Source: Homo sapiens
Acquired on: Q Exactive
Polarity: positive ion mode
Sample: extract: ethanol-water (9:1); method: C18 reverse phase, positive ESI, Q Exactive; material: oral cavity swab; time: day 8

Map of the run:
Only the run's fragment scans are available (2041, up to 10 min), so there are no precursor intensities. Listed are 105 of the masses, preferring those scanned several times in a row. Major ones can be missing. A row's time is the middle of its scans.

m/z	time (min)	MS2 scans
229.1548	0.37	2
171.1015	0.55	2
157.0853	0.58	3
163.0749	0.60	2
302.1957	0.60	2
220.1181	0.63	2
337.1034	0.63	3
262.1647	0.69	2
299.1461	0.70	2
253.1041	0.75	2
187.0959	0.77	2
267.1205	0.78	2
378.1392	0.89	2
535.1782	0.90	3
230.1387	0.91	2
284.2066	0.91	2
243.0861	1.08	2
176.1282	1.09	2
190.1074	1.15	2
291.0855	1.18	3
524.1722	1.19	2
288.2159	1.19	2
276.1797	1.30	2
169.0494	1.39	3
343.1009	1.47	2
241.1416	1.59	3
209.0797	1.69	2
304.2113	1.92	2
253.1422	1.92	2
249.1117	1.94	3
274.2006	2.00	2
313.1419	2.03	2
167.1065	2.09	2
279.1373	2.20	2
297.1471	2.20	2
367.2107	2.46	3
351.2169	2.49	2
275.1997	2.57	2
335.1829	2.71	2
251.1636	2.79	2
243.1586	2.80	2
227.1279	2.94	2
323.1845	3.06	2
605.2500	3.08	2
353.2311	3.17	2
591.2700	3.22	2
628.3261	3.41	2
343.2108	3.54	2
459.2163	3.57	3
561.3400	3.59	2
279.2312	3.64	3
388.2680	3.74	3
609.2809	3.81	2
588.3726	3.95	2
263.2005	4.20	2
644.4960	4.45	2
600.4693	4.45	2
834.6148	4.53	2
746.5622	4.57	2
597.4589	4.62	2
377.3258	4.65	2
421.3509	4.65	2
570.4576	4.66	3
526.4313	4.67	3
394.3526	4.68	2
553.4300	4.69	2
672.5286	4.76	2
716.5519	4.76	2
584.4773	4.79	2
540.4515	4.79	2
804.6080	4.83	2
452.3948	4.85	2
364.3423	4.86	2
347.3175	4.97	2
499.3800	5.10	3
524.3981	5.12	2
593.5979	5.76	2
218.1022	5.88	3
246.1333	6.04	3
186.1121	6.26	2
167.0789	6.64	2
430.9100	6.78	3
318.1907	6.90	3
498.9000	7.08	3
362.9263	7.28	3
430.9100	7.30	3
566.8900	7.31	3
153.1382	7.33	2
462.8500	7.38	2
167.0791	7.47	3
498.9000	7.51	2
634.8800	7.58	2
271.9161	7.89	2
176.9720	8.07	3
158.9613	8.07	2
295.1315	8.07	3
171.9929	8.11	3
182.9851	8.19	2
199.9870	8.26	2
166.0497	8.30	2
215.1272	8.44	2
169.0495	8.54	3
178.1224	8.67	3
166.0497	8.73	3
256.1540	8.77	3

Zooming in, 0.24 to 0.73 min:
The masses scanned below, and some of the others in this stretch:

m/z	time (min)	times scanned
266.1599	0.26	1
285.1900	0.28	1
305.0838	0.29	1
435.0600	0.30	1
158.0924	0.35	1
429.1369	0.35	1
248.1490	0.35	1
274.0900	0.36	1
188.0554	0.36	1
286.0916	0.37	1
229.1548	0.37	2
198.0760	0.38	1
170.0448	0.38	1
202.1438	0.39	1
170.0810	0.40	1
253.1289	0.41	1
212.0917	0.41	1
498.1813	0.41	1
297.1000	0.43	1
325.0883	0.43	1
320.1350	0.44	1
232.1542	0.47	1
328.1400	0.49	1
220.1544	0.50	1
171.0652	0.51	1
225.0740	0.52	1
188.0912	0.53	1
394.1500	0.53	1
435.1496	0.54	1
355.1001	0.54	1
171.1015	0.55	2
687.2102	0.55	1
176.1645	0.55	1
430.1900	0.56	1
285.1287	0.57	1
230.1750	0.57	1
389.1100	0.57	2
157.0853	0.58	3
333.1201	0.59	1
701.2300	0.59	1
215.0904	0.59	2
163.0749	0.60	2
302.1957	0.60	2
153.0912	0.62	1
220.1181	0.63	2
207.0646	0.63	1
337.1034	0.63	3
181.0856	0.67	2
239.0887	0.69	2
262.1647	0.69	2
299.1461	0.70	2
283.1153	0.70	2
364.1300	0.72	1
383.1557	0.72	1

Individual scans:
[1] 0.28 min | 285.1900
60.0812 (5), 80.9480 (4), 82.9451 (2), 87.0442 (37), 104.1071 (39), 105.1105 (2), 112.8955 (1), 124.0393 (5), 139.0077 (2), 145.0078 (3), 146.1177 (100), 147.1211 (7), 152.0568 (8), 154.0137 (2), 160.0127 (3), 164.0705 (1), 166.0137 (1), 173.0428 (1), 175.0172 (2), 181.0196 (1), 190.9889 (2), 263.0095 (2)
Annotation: Fragments with one fitting formula: 104.1071 C5H14NO+, 87.0442 C4H7O2+. Commonly read as 104.1071 (choline), though other structures fit. Formula: undetermined. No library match.

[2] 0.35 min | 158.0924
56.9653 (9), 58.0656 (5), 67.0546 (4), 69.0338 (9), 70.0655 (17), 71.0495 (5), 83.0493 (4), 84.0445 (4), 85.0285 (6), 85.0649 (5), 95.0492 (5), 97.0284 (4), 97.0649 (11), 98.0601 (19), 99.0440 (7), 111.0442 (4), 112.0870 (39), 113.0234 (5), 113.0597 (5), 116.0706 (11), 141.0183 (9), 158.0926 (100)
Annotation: Ion C6H12N3O2+, likely [M+H]+ of C6H11N3O2; structure open. Confidence 0.96.
Peaks: 58.0656 C3H8N+ (loss of C3H4N2O2); 67.0546 C5H7+ (loss of CH5N3O2); 69.0338 C4H5O+ (loss of C2H7N3O); 70.0655 C4H8N+ (loss of C2H4N2O2); 71.0495 C4H7O+ (loss of C2H5N3O); 83.0493 C5H7O+ (loss of CH5N3O); 84.0445 C4H6NO+ (loss of C2H6N2O); 85.0285 C4H5O2+ (loss of C2H7N3); 85.0649 C5H9O+ (loss of CH3N3O); 97.0284 C5H5O2+ (loss of CH7N3); 98.0601 C5H8NO+ (loss of CH4N2O); 99.0440 C5H7O2+ (loss of CH5N3); 112.0870 C5H10N3+ (loss of CH2O2); 116.0706 C5H10NO2+ (loss of CH2N2); 158.0926 C6H12N3O2+ (precursor)

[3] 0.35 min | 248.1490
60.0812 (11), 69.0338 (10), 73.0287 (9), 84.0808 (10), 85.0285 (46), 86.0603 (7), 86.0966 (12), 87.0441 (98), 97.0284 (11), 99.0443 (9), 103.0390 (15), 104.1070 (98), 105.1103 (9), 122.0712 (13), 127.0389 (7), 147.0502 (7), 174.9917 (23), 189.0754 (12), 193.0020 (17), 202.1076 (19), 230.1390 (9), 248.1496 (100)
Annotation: [M+H]+ of CAR 4:0;O, C11H21NO5 (rule-based lipid annotation).
Peaks: 60.0812 C3H10N+ (loss of C8H12O5); 69.0338 C4H5O+ (loss of C7H17NO4); 73.0287 C3H5O2+ (loss of C8H17NO3); 84.0808 C5H10N+ (loss of C6H12O5); 85.0285 C4H5O2+ (loss of C7H17NO3); 86.0603 C4H8NO+ (loss of C7H14O4); 86.0966 C5H12N+ (loss of C6H10O5); 87.0441 C4H7O2+ (loss of C7H15NO3); 97.0284 C5H5O2+; 99.0443 C5H7O2+ (loss of C6H15NO3); 103.0390 C4H7O3+ (loss of C7H15NO2); 104.1070 C5H14NO+ (loss of C6H8O4); 127.0389 C6H7O3+; 189.0754 C8H13O5+ (loss of C3H9N); 202.1076 C9H16NO4+ (loss of C2H6O); 230.1390 C11H20NO4+ (loss of H2O); 248.1496 C11H22NO5+ (precursor)

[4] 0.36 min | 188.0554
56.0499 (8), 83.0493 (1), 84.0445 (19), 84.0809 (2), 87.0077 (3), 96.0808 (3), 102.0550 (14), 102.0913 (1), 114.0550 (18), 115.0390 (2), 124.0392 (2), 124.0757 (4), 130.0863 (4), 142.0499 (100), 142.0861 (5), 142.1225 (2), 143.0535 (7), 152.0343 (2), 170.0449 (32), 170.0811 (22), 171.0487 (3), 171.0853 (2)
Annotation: Ion formula C7H10NO5+; adduct and structure open. Confidence 1.00. Class: Carboxylic acids and derivatives.
Peaks: 56.0499 C3H6N+ (loss of C4H4O5); 84.0445 C4H6NO+ (loss of C3H4O4); 102.0550 C4H8NO2+ (loss of C3H2O3); 114.0550 C5H8NO2+ (loss of C2H2O3); 142.0499 C6H8NO3+ (loss of CH2O2); 170.0449 C7H8NO4+ (loss of H2O)
Structure candidates, most likely first: Macpca, O=C(O)CC(=O)NC1(C(=O)O)CC1 as [M+H]+ (0.24); CC(O)C(NC(=O)CC(=O)O)C(=O)O as [M+H-H2O]+ (in silico) (0.03); not listed (0.73)

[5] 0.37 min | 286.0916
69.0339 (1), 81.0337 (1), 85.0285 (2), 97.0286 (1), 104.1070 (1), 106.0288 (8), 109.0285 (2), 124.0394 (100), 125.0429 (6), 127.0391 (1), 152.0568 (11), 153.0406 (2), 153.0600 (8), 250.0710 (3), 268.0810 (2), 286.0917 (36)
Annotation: Ion C12H16NO7+, likely [M+H]+ of C12H15NO7; structure open. Confidence 0.91.
Peaks: 106.0288 C6H4NO+ (loss of C6H12O6); 124.0394 C6H6NO2+ (loss of C6H10O5); 286.0917 C12H16NO7+ (precursor)
Structure candidates, most likely first: O=CC(O)C(O)C(O)C(O)COC(=O)c1ccncc1 as [M+H]+ (0.12); N-Glucosylnicotinate, O=C(O)c1ccc[n+](C2OC(CO)C(O)C(O)C2O)c1 as [M]+ (0.05); Buchananine, O=C(OCC1OC(O)C(O)C(O)C1O)c1cccnc1 as [M+H]+ (0.05); not listed (0.78)

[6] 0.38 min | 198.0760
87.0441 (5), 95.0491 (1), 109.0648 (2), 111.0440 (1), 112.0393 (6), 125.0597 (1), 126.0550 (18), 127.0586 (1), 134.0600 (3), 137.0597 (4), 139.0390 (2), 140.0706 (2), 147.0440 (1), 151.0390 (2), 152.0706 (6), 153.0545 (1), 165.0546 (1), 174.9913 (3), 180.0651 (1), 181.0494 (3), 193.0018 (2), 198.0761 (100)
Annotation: Ion C9H12NO4+, likely [M+H]+ of C9H11NO4; structure open. Confidence 0.77.
Peaks: 87.0441 C4H7O2+ (loss of C5H5NO2); 95.0491 C6H7O+ (loss of C3H5NO3); 109.0648 C7H9O+ (loss of C2H3NO3); 111.0440 C6H7O2+ (loss of C3H5NO2); 112.0393 C5H6NO2+ (loss of C4H6O2); 125.0597 C7H9O2+ (loss of C2H3NO2); 126.0550 C6H8NO2+ (loss of C3H4O2); 134.0600 C8H8NO+ (loss of CH2O2 + H2O); 137.0597 C8H9O2+ (loss of CH3NO2); 139.0390 C7H7O3+ (loss of C2H5NO); 140.0706 C7H10NO2+ (loss of C2H2O2); 151.0390 C8H7O3+ (loss of CH5NO); 152.0706 C8H10NO2+ (loss of CH2O2); 153.0545 C8H9O3+ (loss of CH3NO); 180.0651 C9H10NO3+ (loss of H2O); 181.0494 C9H9O4+ (loss of NH3); 198.0761 C9H12NO4+ (precursor)

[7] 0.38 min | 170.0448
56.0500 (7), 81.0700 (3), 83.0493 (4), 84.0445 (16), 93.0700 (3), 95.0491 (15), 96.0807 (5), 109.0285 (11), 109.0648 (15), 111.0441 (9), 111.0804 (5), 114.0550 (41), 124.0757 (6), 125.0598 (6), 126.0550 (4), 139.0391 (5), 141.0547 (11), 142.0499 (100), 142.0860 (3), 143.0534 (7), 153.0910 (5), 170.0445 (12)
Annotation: Ion C7H8NO4+, likely [M+H]+ of C7H7NO4; structure open. Confidence 0.85.
Peaks: 56.0500 C3H6N+ (loss of C4H2O4); 84.0445 C4H6NO+ (loss of C3H2O3); 95.0491 C6H7O+ (loss of CHNO3); 109.0285 C6H5O2+ (loss of CH3NO2); 111.0441 C6H7O2+ (loss of CHNO2); 114.0550 C5H8NO2+ (loss of C2O2); 142.0499 C6H8NO3+ (loss of CO); 170.0445 C7H8NO4+ (precursor)

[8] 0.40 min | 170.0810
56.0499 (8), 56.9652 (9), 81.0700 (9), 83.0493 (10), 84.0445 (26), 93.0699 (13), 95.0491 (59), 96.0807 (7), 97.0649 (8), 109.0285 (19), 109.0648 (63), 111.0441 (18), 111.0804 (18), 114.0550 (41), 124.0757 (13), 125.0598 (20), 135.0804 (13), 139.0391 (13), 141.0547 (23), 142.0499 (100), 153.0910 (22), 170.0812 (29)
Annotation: Ion formula C8H12NO3+; adduct and structure open. Confidence 1.00.
Peaks: 56.0499 C3H6N+ (loss of C5H6O3); 81.0700 C6H9+ (loss of C2H3NO3); 83.0493 C5H7O+ (loss of C3H5NO2); 84.0445 C4H6NO+ (loss of C4H6O2); 93.0699 C7H9+ (loss of CH3NO3); 95.0491 C6H7O+ (loss of C2H5NO2); 96.0807 C6H10N+ (loss of C2H2O3); 97.0649 C6H9O+ (loss of C2H3NO2); 109.0285 C6H5O2+ (loss of C2H7NO); 109.0648 C7H9O+ (loss of CH3NO2); 111.0441 C6H7O2+ (loss of C2H5NO); 111.0804 C7H11O+ (loss of CHNO2); 114.0550 C5H8NO2+ (loss of C3H4O); 124.0757 C7H10NO+ (loss of CH2O2); 125.0598 C7H9O2+ (loss of CH3NO); 139.0391 C7H7O3+ (loss of CH5N); 141.0547 C7H9O3+ (loss of CH3N); 142.0499 C6H8NO3+ (loss of C2H4); 170.0812 C8H12NO3+ (precursor)

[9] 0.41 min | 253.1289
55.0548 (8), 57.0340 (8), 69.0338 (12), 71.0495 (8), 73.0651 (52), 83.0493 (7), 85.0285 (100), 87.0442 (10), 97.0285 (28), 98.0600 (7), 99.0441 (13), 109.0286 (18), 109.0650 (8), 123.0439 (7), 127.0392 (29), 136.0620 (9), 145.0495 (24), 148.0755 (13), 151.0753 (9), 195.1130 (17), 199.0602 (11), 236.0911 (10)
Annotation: Ion C10H21O7+, likely [M+H]+ of C10H20O7; structure open. Confidence 0.94.
Peaks: 55.0548 C4H7+ (loss of C6H14O7); 57.0340 C3H5O+ (loss of C7H16O6); 69.0338 C4H5O+; 71.0495 C4H7O+ (loss of C6H14O6); 73.0651 C4H9O+ (loss of C6H12O6); 83.0493 C5H7O+; 85.0285 C4H5O2+; 87.0442 C4H7O2+ (loss of C6H14O5); 97.0285 C5H5O2+; 99.0441 C5H7O2+; 109.0286 C6H5O2+; 109.0650 C7H9O+; 123.0439 C7H7O2+; 127.0392 C6H7O3+; 151.0753 C9H11O2+

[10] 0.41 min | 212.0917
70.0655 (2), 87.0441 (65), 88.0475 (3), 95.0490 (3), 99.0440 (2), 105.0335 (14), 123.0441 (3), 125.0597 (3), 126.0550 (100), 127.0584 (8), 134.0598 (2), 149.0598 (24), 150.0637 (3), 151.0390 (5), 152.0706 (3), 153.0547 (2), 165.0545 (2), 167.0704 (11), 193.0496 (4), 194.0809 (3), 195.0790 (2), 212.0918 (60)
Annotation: Ion formula C10H14NO4+; adduct and structure open. Confidence 0.99. Class: Pyridines and derivatives.
Peaks: 87.0441 C4H7O2+ (loss of C6H7NO2); 105.0335 C7H5O+ (loss of C3H9NO3); 126.0550 C6H8NO2+ (loss of C4H6O2); 149.0598 C9H9O2+ (loss of CH5NO2); 151.0390 C8H7O3+ (loss of C2H7NO); 167.0704 C9H11O3+ (loss of CH3NO); 212.0918 C10H14NO4+ (precursor)

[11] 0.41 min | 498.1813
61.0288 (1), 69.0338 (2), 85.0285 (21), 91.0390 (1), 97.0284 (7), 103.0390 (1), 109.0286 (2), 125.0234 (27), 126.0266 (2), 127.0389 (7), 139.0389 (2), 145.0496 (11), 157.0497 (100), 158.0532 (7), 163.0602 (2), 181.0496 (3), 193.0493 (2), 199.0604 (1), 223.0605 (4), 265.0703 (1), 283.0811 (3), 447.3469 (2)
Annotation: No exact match. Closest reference: Orcinol gentiobioside, Cc1cc(O)cc(OC2OC(COC3OC(CO)C(O)C(O)C3O)C(O)C(O)C2O)c1 ([M+NH4]+ 466.1919), shifted by +31.9898 (+O2). That gives C19H28O14 ([M+NH4]+). Reads as two more oxygens. The link is tentative.
Peaks: 61.0288 C2H5O2+; 69.0338 C4H5O+; 85.0285 C4H5O2+; 97.0284 C5H5O2+; 109.0286 C6H5O2+; 127.0389 C6H7O3+; 139.0389 C7H7O3+; 145.0496 C6H9O4+; 157.0497 C7H9O4+; 163.0602 C6H11O5+; 181.0496 C9H9O4+; 199.0604 C9H11O5+; 223.0605 C11H11O5+; 265.0703 C13H13O6+

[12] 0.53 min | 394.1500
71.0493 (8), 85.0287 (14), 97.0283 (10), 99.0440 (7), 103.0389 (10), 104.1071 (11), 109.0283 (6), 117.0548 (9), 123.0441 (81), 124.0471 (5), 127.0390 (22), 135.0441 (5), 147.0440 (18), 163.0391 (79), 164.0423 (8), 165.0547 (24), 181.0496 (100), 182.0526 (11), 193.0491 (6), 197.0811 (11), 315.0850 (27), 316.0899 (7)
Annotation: Tentative composition C19H24NO8+. Confidence 0.75.
Peaks: 71.0493 C4H7O+; 85.0287 C4H5O2+; 97.0283 C5H5O2+; 99.0440 C5H7O2+; 103.0389 C4H7O3+; 104.1071 C5H14NO+; 109.0283 C6H5O2+; 117.0548 C5H9O3+; 123.0441 C7H7O2+; 127.0390 C6H7O3+; 135.0441 C8H7O2+; 147.0440 C9H7O2+; 163.0391 C9H7O3+; 165.0547 C9H9O3+; 181.0496 C9H9O4+; 193.0491 C10H9O4+; 197.0811 C10H13O4+ (loss of C9H11NO4); 315.0850 C17H15O6+

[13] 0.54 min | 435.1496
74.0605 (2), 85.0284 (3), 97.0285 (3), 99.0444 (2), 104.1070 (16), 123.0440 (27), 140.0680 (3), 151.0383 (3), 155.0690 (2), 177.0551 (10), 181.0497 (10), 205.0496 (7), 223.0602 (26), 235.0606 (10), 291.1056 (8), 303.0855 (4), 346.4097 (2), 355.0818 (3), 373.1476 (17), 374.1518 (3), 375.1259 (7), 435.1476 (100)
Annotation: Tentative composition C18H27O12+. This ion alone may not settle the call. Confidence 0.55.
Peaks: 85.0284 C4H5O2+; 97.0285 C5H5O2+; 99.0444 C5H7O2+; 123.0440 C7H7O2+; 151.0383 C8H7O3+; 155.0690 C8H11O3+; 177.0551 C10H9O3+; 181.0497 C9H9O4+; 205.0496 C11H9O4+; 223.0602 C11H11O5+; 235.0606 C12H11O5+; 291.1056 C12H19O8+ (loss of C6H8O4); 303.0855 C16H15O6+; 373.1476 C17H25O9+ (loss of CH2O3); 375.1259 C16H23O10+ (loss of C2H4O2); 435.1476 C18H27O12+ (precursor)

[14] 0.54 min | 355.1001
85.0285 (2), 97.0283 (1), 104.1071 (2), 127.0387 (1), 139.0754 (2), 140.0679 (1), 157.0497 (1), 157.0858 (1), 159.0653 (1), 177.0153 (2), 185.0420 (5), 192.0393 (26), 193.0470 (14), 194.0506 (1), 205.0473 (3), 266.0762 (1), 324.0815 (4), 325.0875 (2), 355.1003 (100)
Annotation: Ion formula C14H20NaO9+; adduct and structure open. Confidence 1.00. Class: Organooxygen compounds.
Peaks: 85.0285 C4H5O2+; 97.0283 C5H5O2+; 139.0754 C8H11O2+; 157.0858 C8H13O3+ (loss of C6H7NaO6); 177.0153 C7H6NaO4+ (loss of C7H14O5); 185.0420 C6H10NaO5+ (loss of C8H10O4); 193.0470 C8H10NaO4+ (loss of C6H10O5); 205.0473 C9H10NaO4+ (loss of C5H10O5); 355.1003 C14H20NaO9+ (precursor)

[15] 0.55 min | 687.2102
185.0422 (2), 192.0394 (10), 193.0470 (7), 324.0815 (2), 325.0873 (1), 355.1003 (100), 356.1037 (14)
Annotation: Ion formula C28H40NaO18+; adduct and structure open. Confidence 0.94. Class: Organooxygen compounds.
Peaks: 193.0470 C8H10NaO4+

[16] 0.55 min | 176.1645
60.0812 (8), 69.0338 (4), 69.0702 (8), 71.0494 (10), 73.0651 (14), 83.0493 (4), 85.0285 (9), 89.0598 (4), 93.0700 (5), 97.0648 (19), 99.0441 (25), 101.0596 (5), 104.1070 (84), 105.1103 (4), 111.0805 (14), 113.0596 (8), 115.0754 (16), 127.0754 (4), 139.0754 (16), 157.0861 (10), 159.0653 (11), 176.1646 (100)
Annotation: Ion C9H22NO2+, likely [M+H]+ of C9H21NO2; structure open.

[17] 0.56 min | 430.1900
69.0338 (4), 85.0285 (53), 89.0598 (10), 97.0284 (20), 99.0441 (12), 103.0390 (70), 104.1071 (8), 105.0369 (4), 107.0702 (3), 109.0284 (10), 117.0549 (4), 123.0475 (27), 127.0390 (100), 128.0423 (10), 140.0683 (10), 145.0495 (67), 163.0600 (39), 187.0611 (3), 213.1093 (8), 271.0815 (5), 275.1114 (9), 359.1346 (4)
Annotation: Fragments with one fitting formula: 104.1071 C5H14NO+, 103.0390 C4H7O3+, 89.0598 C4H9O2+, 85.0285 C4H5O2+. Formula: undetermined. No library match.

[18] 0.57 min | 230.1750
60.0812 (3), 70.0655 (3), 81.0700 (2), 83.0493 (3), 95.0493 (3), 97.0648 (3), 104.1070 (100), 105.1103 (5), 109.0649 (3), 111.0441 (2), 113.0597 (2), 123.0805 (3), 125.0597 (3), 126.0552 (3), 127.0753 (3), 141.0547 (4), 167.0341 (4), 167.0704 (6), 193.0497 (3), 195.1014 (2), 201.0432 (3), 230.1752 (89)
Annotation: Ion C12H24NO3+, likely [M+H]+ of C12H23NO3; structure open. Confidence 0.85.
Peaks: 104.1070 C5H14NO+ (loss of C7H10O2); 230.1752 C12H24NO3+ (precursor)

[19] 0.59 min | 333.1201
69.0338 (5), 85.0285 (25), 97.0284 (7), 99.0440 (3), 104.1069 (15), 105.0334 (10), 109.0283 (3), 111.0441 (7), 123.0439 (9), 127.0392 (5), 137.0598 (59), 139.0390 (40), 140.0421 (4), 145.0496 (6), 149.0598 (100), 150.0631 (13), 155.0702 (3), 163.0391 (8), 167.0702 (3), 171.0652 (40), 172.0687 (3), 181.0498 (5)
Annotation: Ion C14H21O9+, likely [M+H]+ of C14H20O9; structure open. Confidence 0.94. Class: Organooxygen compounds.
Peaks: 69.0338 C4H5O+; 85.0285 C4H5O2+; 97.0284 C5H5O2+; 105.0334 C7H5O+; 111.0441 C6H7O2+; 123.0439 C7H7O2+; 127.0392 C6H7O3+; 137.0598 C8H9O2+ (loss of C6H12O7); 139.0390 C7H7O3+ (loss of C7H14O6); 145.0496 C6H9O4+ (loss of C8H12O5); 149.0598 C9H9O2+ (loss of C5H12O7); 163.0391 C9H7O3+; 171.0652 C8H11O4+ (loss of C6H10O5); 181.0498 C9H9O4+ (loss of C5H12O5)

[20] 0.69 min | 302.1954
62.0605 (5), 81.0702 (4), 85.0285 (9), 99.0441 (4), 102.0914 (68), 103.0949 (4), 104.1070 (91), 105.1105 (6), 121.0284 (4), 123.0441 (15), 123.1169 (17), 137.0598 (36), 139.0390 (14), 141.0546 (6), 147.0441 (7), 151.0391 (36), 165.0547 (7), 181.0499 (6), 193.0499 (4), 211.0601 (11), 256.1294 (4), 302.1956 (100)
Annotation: Tentative composition C15H28NO5+. This scan alone may not settle the call. Confidence 0.69.
Peaks: 62.0605 C2H8NO+; 81.0702 C6H9+; 85.0285 C4H5O2+; 99.0441 C5H7O2+; 102.0914 C5H12NO+; 104.1070 C5H14NO+ (loss of C10H14O4); 121.0284 C7H5O2+; 123.0441 C7H7O2+; 123.1169 C9H15+ (loss of C6H13NO5); 137.0598 C8H9O2+; 139.0390 C7H7O3+; 141.0546 C7H9O3+ (loss of C8H19NO2); 147.0441 C9H7O2+; 151.0391 C8H7O3+; 165.0547 C9H9O3+; 302.1956 C15H28NO5+ (precursor)

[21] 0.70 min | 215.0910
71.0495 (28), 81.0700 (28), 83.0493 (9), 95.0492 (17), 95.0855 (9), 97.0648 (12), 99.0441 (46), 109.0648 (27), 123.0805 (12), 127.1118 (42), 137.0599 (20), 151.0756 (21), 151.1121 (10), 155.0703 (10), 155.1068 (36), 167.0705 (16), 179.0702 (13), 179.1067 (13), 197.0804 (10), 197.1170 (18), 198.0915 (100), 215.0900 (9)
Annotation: Ion C10H15O5+, likely [M+H]+ of C10H14O5; structure open. This scan alone may not settle the call. Confidence 0.76.
Peaks: 71.0495 C4H7O+ (loss of C6H8O4); 81.0700 C6H9+ (loss of C4H6O5); 83.0493 C5H7O+ (loss of C5H8O4); 95.0492 C6H7O+ (loss of C4H8O4); 95.0855 C7H11+ (loss of C3H4O5); 97.0648 C6H9O+ (loss of C4H6O4); 99.0441 C5H7O2+ (loss of C5H8O3); 109.0648 C7H9O+ (loss of C3H6O4); 127.1118 C8H15O+ (loss of C2O4); 137.0599 C8H9O2+ (loss of C2H6O3); 151.0756 C9H11O2+ (loss of CH2O2 + H2O); 155.0703 C8H11O3+ (loss of C2H4O2); 167.0705 C9H11O3+ (loss of CH4O2); 179.0702 C10H11O3+ (loss of 2 H2O); 197.0804 C10H13O4+ (loss of H2O); 215.0900 C10H15O5+ (precursor)

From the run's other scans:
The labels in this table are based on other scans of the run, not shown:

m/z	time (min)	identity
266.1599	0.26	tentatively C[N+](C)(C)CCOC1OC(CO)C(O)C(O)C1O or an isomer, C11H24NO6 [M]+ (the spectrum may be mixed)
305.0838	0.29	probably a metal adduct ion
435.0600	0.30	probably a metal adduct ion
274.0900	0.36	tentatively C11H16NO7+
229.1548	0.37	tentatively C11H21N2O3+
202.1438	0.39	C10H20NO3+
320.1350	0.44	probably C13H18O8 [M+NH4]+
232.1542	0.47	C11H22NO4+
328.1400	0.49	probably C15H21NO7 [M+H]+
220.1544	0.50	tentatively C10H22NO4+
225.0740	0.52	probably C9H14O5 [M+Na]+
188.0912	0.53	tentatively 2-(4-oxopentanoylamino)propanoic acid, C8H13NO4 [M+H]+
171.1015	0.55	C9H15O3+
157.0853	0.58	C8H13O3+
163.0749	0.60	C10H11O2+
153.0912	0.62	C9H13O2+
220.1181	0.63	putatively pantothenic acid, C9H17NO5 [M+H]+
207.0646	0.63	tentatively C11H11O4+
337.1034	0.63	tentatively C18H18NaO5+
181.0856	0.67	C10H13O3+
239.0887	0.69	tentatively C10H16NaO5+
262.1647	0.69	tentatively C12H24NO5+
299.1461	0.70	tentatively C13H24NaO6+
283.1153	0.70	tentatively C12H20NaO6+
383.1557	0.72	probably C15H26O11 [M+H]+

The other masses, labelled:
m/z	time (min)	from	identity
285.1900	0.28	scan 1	unlabelled
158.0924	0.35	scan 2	probably C6H11N3O2 [M+H]+
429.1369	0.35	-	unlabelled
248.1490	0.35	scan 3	CAR 4:0;O, C11H21NO5 [M+H]+
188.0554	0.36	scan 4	C7H10NO5+
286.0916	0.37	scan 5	probably C12H15NO7 [M+H]+
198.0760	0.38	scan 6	probably C9H11NO4 [M+H]+
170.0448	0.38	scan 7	probably C7H7NO4 [M+H]+
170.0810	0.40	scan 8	C8H12NO3+
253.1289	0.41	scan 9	probably C10H20O7 [M+H]+
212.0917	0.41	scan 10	C10H14NO4+
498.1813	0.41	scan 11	probably C19H28O14 [M+NH4]+
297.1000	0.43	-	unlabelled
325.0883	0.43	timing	probably [M+Na]+ of the molecule that gives 320.1350 (C13H18O8)
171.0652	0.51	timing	probably [M+H-NH3]+ of the molecule that gives 188.0912 (tentatively 2-(4-oxopentanoylamino)propanoic acid)
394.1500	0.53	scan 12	tentatively C19H24NO8+
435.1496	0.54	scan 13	tentatively C18H27O12+
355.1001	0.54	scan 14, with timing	probably [M+Na]+ of the molecule that gives 333.1201 (C14H20O9)
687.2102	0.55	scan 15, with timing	probably [2M+Na]+ of the molecule that gives 333.1201 (C14H20O9)
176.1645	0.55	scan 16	probably C9H21NO2 [M+H]+
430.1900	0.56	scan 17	unlabelled
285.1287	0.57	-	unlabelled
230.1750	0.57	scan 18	probably C12H23NO3 [M+H]+
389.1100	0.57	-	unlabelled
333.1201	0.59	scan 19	probably C14H20O9 [M+H]+
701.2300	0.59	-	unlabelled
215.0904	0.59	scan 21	probably C10H14O5 [M+H]+
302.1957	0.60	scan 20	tentatively C15H28NO5+
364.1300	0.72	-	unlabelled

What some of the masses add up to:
- At 0.44 min, 2 masses probably come from one molecule, C13H18O8: 320.1350 [M+NH4]+ and 325.0883 [M+Na]+.
- At 0.53 min, 2 masses probably come from one molecule, tentatively 2-(4-oxopentanoylamino)propanoic acid (C8H13NO4): 188.0912 [M+H]+ and 171.0652 [M+H-NH3]+.
- At 0.59 min, 3 masses probably come from one molecule, C14H20O9: 333.1201 [M+H]+, 355.1001 [M+Na]+ and 687.2102 [2M+Na]+.